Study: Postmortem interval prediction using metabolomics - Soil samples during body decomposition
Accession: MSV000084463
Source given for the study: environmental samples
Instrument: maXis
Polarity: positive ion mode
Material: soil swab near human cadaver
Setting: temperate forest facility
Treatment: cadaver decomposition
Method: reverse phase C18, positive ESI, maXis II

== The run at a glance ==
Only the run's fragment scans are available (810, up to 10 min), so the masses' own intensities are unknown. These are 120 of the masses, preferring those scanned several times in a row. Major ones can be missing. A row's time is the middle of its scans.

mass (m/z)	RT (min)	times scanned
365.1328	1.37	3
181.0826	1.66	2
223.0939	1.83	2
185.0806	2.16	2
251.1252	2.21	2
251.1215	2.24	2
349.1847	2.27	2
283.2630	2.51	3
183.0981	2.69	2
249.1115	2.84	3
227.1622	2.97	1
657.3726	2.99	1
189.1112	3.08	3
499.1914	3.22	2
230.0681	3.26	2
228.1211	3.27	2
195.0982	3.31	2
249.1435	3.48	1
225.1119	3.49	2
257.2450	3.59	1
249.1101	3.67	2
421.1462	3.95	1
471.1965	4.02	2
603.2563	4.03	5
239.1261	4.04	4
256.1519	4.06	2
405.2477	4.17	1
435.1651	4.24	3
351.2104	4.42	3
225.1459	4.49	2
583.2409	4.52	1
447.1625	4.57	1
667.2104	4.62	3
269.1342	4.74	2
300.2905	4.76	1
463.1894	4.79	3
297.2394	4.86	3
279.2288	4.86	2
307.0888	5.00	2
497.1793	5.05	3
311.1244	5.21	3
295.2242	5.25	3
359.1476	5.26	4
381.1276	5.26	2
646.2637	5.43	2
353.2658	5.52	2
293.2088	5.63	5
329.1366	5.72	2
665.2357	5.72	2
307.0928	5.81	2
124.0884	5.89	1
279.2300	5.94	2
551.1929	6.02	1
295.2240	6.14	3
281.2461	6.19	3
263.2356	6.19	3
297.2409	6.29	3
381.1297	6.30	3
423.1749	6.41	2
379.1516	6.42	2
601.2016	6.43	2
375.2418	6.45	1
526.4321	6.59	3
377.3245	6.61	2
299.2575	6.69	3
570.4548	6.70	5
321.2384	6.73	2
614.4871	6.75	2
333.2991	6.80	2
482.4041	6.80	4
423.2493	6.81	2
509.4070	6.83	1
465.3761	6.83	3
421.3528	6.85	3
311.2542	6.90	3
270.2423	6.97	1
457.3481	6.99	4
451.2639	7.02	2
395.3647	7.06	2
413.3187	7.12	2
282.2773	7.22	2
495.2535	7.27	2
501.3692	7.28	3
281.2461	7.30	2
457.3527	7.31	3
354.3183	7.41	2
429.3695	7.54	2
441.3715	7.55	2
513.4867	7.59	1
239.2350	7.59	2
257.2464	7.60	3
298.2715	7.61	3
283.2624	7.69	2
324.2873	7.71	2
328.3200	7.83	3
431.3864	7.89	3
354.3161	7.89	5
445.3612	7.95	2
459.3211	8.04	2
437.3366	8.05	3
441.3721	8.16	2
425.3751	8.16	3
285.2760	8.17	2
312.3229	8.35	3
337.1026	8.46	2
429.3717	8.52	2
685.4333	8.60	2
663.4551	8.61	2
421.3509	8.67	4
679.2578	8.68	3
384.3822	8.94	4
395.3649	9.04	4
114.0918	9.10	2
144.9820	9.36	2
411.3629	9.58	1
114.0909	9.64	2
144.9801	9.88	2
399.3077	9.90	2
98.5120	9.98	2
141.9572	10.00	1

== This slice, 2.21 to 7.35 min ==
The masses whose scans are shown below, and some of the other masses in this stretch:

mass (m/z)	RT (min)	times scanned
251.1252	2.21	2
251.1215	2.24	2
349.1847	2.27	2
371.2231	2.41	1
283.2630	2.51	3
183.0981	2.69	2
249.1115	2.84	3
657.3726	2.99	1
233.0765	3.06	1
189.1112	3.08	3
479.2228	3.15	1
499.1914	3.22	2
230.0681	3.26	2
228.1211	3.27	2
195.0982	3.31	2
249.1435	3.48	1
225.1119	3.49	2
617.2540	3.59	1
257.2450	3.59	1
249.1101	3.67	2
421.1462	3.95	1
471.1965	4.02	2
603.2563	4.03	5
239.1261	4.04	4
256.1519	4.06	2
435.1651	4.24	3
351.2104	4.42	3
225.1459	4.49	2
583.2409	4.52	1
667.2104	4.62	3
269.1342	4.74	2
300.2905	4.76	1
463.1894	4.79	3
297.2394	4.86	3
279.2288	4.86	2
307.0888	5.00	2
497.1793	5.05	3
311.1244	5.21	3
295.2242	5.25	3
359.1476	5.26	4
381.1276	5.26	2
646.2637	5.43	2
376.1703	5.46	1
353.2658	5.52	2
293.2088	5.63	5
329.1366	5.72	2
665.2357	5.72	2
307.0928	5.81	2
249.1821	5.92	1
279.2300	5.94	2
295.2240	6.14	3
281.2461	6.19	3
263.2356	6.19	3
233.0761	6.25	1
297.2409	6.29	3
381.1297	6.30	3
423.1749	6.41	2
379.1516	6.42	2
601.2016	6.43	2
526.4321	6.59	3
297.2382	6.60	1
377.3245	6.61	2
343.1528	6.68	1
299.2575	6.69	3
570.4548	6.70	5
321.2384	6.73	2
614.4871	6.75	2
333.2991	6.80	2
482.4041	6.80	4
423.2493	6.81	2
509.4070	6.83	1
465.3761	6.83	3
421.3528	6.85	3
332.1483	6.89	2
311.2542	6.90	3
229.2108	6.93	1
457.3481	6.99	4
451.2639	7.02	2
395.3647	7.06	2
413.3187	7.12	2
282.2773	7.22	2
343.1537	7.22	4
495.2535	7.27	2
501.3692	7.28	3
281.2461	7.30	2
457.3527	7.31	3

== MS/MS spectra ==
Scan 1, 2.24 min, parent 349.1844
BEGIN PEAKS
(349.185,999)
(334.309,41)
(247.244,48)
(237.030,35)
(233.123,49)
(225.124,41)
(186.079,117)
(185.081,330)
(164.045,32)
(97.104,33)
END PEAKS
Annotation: Best ion formula, uncertain: C14H30NaO8+. This ion alone may not settle the call.

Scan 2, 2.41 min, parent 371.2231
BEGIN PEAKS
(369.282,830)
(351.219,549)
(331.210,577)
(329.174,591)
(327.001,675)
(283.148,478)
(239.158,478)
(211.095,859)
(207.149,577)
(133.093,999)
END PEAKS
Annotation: Best ion formula, uncertain: C16H35O9+. This scan alone may not settle the call. Much of the strong signal is not assigned to this ion.

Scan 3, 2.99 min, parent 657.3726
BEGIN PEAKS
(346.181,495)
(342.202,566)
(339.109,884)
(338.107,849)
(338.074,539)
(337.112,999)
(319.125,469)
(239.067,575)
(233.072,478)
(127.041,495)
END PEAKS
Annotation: Best ion formula, uncertain: C28H58NaO15+. This ion alone may not settle the call.

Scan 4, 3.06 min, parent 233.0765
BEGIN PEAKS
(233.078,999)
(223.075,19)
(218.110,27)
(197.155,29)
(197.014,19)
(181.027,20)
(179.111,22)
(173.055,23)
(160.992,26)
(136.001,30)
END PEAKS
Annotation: Best ion formula, uncertain: C11H14NaO4+. This ion alone may not settle the call.

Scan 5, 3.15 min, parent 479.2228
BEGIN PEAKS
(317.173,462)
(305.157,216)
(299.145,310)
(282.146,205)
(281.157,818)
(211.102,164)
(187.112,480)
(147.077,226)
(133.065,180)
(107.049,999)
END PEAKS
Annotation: Ion C25H35O9+, likely [M+H]+ of C25H34O9; structure open. This scan alone may not settle the call. Estimated probability 0.85.
Peak assignments:
107.049 = C7H7O+
133.065 = C9H9O+
187.112 = C13H15O+
299.145 = C22H19O+
305.157 = C14H25O7+ (C11H10O2 lost)
317.173 = C19H25O4+ (C6H10O5 lost)
Ranked candidates for C25H34O9 [M+H]+:
OCC1OC(OC(CCc2ccc(O)cc2)CC(O)CCc2ccc(O)cc2)C(O)C(O)C1O 0.26
OCC1OC(OC(CCc2ccc(O)cc2)C(O)CCCc2ccc(O)cc2)C(O)C(O)C1O 0.03
other 0.71

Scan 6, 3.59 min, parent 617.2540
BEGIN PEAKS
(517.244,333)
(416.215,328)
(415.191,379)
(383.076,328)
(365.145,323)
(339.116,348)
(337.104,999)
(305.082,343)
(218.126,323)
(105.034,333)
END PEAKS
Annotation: Tentative formulas, best first: C30H42NaO12+, score 0.13.

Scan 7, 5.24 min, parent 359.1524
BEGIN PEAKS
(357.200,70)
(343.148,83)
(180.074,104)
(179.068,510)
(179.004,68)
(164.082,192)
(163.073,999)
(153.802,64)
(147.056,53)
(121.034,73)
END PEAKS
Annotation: Best ion formula, uncertain: C20H23O6+. This scan alone may not settle the call. Much of the strong signal is not assigned to this ion.

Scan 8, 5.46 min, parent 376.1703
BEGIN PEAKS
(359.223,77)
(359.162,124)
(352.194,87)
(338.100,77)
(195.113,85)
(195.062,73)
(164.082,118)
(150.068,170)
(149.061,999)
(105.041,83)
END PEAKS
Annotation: Best ion formula, uncertain: C20H26NO6+. This ion alone may not settle the call. Estimated probability 0.53.
Peak assignments:
149.061 = C9H9O2+

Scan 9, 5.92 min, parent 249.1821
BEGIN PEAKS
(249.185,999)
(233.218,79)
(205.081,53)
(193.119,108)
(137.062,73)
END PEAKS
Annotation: Best ion formula, uncertain: C16H25O2+. This scan alone may not settle the call.

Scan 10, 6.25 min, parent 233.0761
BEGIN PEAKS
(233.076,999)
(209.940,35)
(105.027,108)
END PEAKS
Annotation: Composition C11H14NaO4+; not identified further. This ion alone may not settle the call.

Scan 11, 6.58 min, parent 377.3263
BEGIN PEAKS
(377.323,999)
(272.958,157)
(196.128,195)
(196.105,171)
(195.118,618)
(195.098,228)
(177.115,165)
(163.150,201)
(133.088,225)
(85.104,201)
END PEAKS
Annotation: Composition C21H45O5+; not identified further. This scan alone may not settle the call.

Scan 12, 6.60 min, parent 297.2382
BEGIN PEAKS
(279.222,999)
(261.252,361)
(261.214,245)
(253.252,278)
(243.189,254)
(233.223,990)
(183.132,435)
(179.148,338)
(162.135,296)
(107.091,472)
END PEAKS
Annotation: Best ion formula, uncertain: C18H33O3+. This scan alone may not settle the call. Much of the strong signal is not assigned to this ion.

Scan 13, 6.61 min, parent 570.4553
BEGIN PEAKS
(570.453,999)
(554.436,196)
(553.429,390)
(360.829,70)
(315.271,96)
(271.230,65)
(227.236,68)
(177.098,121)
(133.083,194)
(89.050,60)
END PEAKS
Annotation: Composition C29H64NO9+; not identified further. This scan alone may not settle the call.

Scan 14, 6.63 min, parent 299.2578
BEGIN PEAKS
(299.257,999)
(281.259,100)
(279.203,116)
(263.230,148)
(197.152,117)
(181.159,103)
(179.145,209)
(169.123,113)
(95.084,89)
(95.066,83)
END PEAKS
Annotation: Best ion formula, uncertain: C18H35O3+. This scan alone may not settle the call.

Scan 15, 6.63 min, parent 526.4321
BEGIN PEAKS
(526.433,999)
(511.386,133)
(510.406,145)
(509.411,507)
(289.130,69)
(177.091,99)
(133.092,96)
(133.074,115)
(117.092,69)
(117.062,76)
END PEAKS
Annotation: Best ion formula, uncertain: C27H60NO8+. This scan alone may not settle the call.

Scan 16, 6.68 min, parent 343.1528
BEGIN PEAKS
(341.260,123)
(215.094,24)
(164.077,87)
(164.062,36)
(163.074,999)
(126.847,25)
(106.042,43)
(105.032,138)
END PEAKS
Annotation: Tentatively Di(propylene glycol) dibenzoate, CC(COCC(C)OC(=O)c1ccccc1)OC(=O)c1ccccc1 (C20H22O5, [M+H]+). Estimated probability 0.60. Likely class: Benzene and substituted derivatives.
Peak assignments:
105.032 = C7H5O+
163.074 = C10H11O2+ (C10H12O3 lost)
Ranked candidates for C20H22O5 [M+H]+:
Di(propylene glycol) dibenzoate, CC(COCC(C)OC(=O)c1ccccc1)OC(=O)c1ccccc1 0.60
2-(2-benzoyloxypropoxy)propyl benzoate, CC(COC(=O)c1ccccc1)OCC(C)OC(=O)c1ccccc1 0.11
3-(3-benzoyloxypropoxy)propyl benzoate, O=C(OCCCOCCCOC(=O)c1ccccc1)c1ccccc1 0.10
2-(1-benzoyloxypropan-2-yloxy)propyl benzoate, CC(COC(=O)c1ccccc1)OC(C)COC(=O)c1ccccc1 0.09
other 0.10

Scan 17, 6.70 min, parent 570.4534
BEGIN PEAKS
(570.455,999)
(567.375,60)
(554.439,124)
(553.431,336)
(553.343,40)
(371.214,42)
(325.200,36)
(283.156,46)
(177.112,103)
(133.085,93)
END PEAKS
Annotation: Ion C29H64NO9+, likely [M+NH4]+ of C29H60O9; structure open. Estimated probability 0.88. Likely class: Organooxygen compounds. This scan alone may not settle the call.
Peak assignments:
133.085 = C6H13O3+
177.112 = C8H17O4+
283.156 = C15H23O5+
553.431 = C29H61O9+ (NH3 lost)
570.455 = precursor
Ranked candidates for C29H60O9 [M+NH4]+:
CCCCCCCCCCCCCOCCOCCOCCOCCOCCOCCOCCOCCO 0.27
CC(C)CCCCCCCCCCOCCOCCOCCOCCOCCOCCOCCOCCO 0.06
other 0.67

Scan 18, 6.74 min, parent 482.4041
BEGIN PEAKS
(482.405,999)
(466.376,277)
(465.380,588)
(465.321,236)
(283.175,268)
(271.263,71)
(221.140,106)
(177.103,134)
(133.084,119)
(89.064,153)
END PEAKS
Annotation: Composition C25H56NO7+; not identified further. Estimated probability 0.92. Likely class: Organooxygen compounds. This scan alone may not settle the call.
Peak assignments:
283.175 = C12H27O7+ (C13H29N lost)
465.380 = C25H53O7+ (NH3 lost)
466.376 = C24H52NO7+ (CH4 lost)
482.405 = precursor

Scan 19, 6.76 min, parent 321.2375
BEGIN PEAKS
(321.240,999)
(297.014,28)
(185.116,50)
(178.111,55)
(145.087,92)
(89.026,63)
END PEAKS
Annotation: Best ion formula, uncertain: C18H34NaO3+. This ion alone may not settle the call.

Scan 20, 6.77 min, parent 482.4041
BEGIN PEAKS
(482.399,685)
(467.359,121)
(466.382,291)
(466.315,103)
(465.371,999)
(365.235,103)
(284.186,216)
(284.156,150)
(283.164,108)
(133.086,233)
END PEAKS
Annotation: Composition C25H56NO7+; not identified further. This scan alone may not settle the call.

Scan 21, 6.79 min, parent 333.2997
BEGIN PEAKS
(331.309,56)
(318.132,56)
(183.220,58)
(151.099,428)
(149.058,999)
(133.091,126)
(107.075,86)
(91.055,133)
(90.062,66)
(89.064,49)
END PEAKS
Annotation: Composition C19H41O4+; not identified further. This scan alone may not settle the call. Much of the strong signal is not assigned to this ion.

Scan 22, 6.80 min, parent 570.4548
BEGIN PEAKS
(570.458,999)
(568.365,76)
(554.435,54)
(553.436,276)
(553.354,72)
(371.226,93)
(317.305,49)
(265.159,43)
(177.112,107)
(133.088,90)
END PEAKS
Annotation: Ion C29H64NO9+, likely [M+NH4]+ of C29H60O9; structure open. Estimated probability 0.90. Likely class: Organooxygen compounds. This scan alone may not settle the call.
Peak assignments:
133.088 = C6H13O3+
177.112 = C8H17O4+
317.305 = C19H41O3+
371.226 = C16H35O9+ (C13H29N lost)
553.436 = C29H61O9+ (NH3 lost)
570.458 = precursor
Ranked candidates for C29H60O9 [M+NH4]+:
CCCCCCCCCCCCCOCCOCCOCCOCCOCCOCCOCCOCCO 0.27
CC(C)CCCCCCCCCCOCCOCCOCCOCCOCCOCCOCCOCCO 0.06
other 0.67

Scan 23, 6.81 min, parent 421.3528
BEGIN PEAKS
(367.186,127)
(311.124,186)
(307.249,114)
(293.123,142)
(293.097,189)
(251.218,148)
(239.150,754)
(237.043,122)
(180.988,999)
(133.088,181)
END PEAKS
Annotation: Best ion formula, uncertain: C23H49O6+. This scan alone may not settle the call. Much of the strong signal is not assigned to this ion.

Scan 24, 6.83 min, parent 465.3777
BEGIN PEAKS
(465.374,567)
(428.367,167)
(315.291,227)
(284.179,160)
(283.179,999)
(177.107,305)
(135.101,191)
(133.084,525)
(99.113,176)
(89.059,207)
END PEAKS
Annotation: Best ion formula, uncertain: C25H53O7+. Much of the strong signal is not assigned to this ion.

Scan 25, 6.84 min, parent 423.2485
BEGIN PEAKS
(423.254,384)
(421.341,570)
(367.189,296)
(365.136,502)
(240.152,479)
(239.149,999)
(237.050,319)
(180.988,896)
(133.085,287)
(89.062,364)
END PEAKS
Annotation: Best ion formula, uncertain: C20H40O7P+. This scan alone may not settle the call.

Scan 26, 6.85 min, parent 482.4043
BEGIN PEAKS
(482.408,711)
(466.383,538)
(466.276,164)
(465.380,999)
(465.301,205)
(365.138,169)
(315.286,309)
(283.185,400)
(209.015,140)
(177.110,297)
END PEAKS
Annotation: Composition C25H56NO7+; not identified further. This scan alone may not settle the call.

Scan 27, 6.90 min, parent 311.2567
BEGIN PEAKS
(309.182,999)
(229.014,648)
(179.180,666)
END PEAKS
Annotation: Best ion formula, uncertain: C19H35O3+.

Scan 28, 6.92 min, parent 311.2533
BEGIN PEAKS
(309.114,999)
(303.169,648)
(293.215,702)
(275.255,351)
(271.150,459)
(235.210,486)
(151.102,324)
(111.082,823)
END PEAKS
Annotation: Composition C17H36NaO3+; not identified further. This ion alone may not settle the call.

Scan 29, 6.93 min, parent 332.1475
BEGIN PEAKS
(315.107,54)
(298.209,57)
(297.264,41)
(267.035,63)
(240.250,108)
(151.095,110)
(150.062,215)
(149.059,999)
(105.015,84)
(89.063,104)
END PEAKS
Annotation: Best ion formula, uncertain: C18H22NO5+. Estimated probability 0.87.
Peak assignments:
149.059 = C9H9O2+ (C9H13NO3 lost)
151.095 = C6H15O4+ (C12H7NO lost)

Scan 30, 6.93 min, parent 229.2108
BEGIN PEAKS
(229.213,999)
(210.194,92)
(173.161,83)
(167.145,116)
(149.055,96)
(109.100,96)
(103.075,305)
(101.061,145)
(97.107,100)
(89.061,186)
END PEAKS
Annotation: Not annotated.

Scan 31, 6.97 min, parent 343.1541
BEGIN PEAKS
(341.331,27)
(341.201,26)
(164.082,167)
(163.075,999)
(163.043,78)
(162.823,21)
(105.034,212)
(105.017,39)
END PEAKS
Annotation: Tentatively Di(propylene glycol) dibenzoate, CC(COCC(C)OC(=O)c1ccccc1)OC(=O)c1ccccc1 (C20H22O5, [M+H]+). Estimated probability 0.61. Likely class: Benzene and substituted derivatives.
Peak assignments:
105.034 = C7H5O+
163.075 = C10H11O2+ (C10H12O3 lost)
Ranked candidates for C20H22O5 [M+H]+:
Di(propylene glycol) dibenzoate, CC(COCC(C)OC(=O)c1ccccc1)OC(=O)c1ccccc1 0.61
2-(2-benzoyloxypropoxy)propyl benzoate, CC(COC(=O)c1ccccc1)OCC(C)OC(=O)c1ccccc1 0.11
3-(3-benzoyloxypropoxy)propyl benzoate, O=C(OCCCOCCCOC(=O)c1ccccc1)c1ccccc1 0.10
2-(1-benzoyloxypropan-2-yloxy)propyl benzoate, CC(COC(=O)c1ccccc1)OC(C)COC(=O)c1ccccc1 0.09
other 0.09

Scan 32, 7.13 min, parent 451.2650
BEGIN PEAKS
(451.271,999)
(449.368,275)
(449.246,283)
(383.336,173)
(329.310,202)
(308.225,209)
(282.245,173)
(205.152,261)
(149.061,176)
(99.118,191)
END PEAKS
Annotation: Best ion formula, uncertain: C23H40NaO7+. This ion alone may not settle the call.

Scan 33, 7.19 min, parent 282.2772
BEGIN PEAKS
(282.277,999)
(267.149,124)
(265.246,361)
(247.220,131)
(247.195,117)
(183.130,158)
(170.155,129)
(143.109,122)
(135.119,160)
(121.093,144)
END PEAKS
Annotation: Composition C18H36NO+; not identified further. This scan alone may not settle the call.

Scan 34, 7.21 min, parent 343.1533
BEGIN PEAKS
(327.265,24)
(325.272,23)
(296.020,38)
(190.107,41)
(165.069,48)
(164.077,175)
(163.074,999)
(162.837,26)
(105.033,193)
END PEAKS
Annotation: [M+H]+ of C20H22O5, probably Di(propylene glycol) dibenzoate, CC(COCC(C)OC(=O)c1ccccc1)OC(=O)c1ccccc1. This scan alone may not settle the call. Estimated probability 0.77.
Peak assignments:
105.033 = C7H5O+ benzoyl
163.074 = C10H11O2+ (C10H12O3 lost)
165.069 = C13H9+ (C7H14O5 lost)
Ranked candidates for C20H22O5 [M+H]+:
Di(propylene glycol) dibenzoate, CC(COCC(C)OC(=O)c1ccccc1)OC(=O)c1ccccc1 0.77
2-(2-benzoyloxypropoxy)propyl benzoate, CC(COC(=O)c1ccccc1)OCC(C)OC(=O)c1ccccc1 0.04
other 0.19

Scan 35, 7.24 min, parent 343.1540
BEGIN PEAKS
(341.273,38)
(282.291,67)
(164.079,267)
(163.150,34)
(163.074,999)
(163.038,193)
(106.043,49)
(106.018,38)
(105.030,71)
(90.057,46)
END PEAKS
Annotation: [M+H]+ of C20H22O5, probably Di(propylene glycol) dibenzoate, CC(COCC(C)OC(=O)c1ccccc1)OC(=O)c1ccccc1. This scan alone may not settle the call. Estimated probability 0.77.
Peak assignments:
163.038 = C9H7O3+ (C11H16O2 lost)
163.074 = C10H11O2+ (C10H12O3 lost)
Ranked candidates for C20H22O5 [M+H]+:
Di(propylene glycol) dibenzoate, CC(COCC(C)OC(=O)c1ccccc1)OC(=O)c1ccccc1 0.77
other 0.23

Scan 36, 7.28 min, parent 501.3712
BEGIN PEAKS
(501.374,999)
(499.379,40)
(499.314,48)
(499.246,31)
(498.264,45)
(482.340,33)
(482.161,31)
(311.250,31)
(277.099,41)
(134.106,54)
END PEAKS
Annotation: Unknown.

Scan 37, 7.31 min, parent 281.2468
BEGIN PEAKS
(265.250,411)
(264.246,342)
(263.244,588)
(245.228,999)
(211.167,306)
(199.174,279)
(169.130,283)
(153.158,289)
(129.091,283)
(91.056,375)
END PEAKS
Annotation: Losses from the precursor: 2 H2O to 245.228.

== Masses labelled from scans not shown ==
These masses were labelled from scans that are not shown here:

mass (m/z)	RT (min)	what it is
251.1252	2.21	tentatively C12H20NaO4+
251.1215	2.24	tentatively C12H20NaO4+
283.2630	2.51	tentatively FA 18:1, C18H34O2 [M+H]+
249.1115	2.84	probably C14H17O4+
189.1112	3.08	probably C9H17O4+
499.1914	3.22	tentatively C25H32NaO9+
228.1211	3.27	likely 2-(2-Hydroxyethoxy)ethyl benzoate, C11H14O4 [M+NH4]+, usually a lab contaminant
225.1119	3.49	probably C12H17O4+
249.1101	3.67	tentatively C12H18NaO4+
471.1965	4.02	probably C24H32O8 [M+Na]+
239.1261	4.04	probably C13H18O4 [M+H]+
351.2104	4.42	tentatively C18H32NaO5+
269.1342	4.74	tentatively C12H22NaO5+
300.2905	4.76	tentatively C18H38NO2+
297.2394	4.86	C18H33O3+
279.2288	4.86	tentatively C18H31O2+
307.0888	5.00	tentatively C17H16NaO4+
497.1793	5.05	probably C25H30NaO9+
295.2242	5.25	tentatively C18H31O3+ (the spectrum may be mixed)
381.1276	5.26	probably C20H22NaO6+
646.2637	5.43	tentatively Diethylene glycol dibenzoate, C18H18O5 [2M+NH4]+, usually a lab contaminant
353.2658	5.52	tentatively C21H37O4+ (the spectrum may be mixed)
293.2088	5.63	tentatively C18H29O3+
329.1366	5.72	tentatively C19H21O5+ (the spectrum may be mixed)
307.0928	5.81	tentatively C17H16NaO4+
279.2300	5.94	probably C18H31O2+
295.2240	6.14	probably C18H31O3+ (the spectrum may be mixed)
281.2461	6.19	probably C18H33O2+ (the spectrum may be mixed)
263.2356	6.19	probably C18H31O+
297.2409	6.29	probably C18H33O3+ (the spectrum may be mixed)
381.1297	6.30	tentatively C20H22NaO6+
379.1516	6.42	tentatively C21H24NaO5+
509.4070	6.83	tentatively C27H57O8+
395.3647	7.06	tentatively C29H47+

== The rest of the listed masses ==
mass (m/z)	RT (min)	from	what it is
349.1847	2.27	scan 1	tentatively C14H30NaO8+
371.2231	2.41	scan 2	tentatively C16H35O9+ (the spectrum may be mixed)
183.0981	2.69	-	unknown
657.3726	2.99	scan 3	tentatively C28H58NaO15+
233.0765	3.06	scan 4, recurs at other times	tentatively C11H14NaO4+ (perhaps background, or a peak's tail)
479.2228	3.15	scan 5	probably C25H34O9 [M+H]+
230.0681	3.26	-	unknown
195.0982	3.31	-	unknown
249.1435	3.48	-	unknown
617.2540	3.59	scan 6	unknown
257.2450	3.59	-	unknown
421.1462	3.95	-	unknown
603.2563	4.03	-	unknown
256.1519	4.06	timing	probably [M+NH4]+ of the molecule that gives 239.1261 (C13H18O4)
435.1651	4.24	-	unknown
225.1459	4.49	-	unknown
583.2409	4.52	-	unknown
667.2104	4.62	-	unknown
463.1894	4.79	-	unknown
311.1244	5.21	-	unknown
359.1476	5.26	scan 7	tentatively C20H23O6+ (the spectrum may be mixed)
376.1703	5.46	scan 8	tentatively C20H26NO6+
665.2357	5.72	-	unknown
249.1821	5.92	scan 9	tentatively C16H25O2+
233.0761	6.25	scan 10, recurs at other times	probably C11H14NaO4+ (perhaps background, or a peak's tail)
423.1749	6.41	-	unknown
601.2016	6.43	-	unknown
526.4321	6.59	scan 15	tentatively C27H60NO8+
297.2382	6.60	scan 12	tentatively C18H33O3+ (the spectrum may be mixed)
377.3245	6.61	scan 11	probably C21H45O5+
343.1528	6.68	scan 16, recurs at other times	tentatively Di(propylene glycol) dibenzoate, C20H22O5 [M+H]+, usually a lab contaminant (perhaps background, or a peak's tail)
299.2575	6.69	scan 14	tentatively C18H35O3+
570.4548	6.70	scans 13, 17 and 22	probably C29H60O9 [M+NH4]+
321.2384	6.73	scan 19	tentatively C18H34NaO3+
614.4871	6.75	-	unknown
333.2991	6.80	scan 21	probably C19H41O4+ (the spectrum may be mixed)
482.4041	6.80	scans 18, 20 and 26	probably C25H56NO7+
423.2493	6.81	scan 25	tentatively C20H40O7P+
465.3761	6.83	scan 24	tentatively C25H53O7+ (the spectrum may be mixed)
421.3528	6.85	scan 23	tentatively C23H49O6+ (the spectrum may be mixed)
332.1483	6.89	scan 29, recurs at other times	tentatively C18H22NO5+ (perhaps background, or a peak's tail)
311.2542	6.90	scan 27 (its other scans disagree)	tentatively C19H35O3+
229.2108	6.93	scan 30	unknown
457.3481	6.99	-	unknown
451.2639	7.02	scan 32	tentatively C23H40NaO7+
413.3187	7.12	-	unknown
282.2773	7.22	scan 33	probably C18H36NO+
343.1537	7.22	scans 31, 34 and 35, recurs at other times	likely Di(propylene glycol) dibenzoate, C20H22O5 [M+H]+, usually a lab contaminant (perhaps background, or a peak's tail)
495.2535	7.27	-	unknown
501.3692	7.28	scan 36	unknown
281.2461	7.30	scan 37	unknown
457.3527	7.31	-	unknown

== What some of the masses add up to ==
- At 4.04 min, 2 masses probably come from one molecule, C13H18O4: 239.1261 [M+H]+ and 256.1519 [M+NH4]+.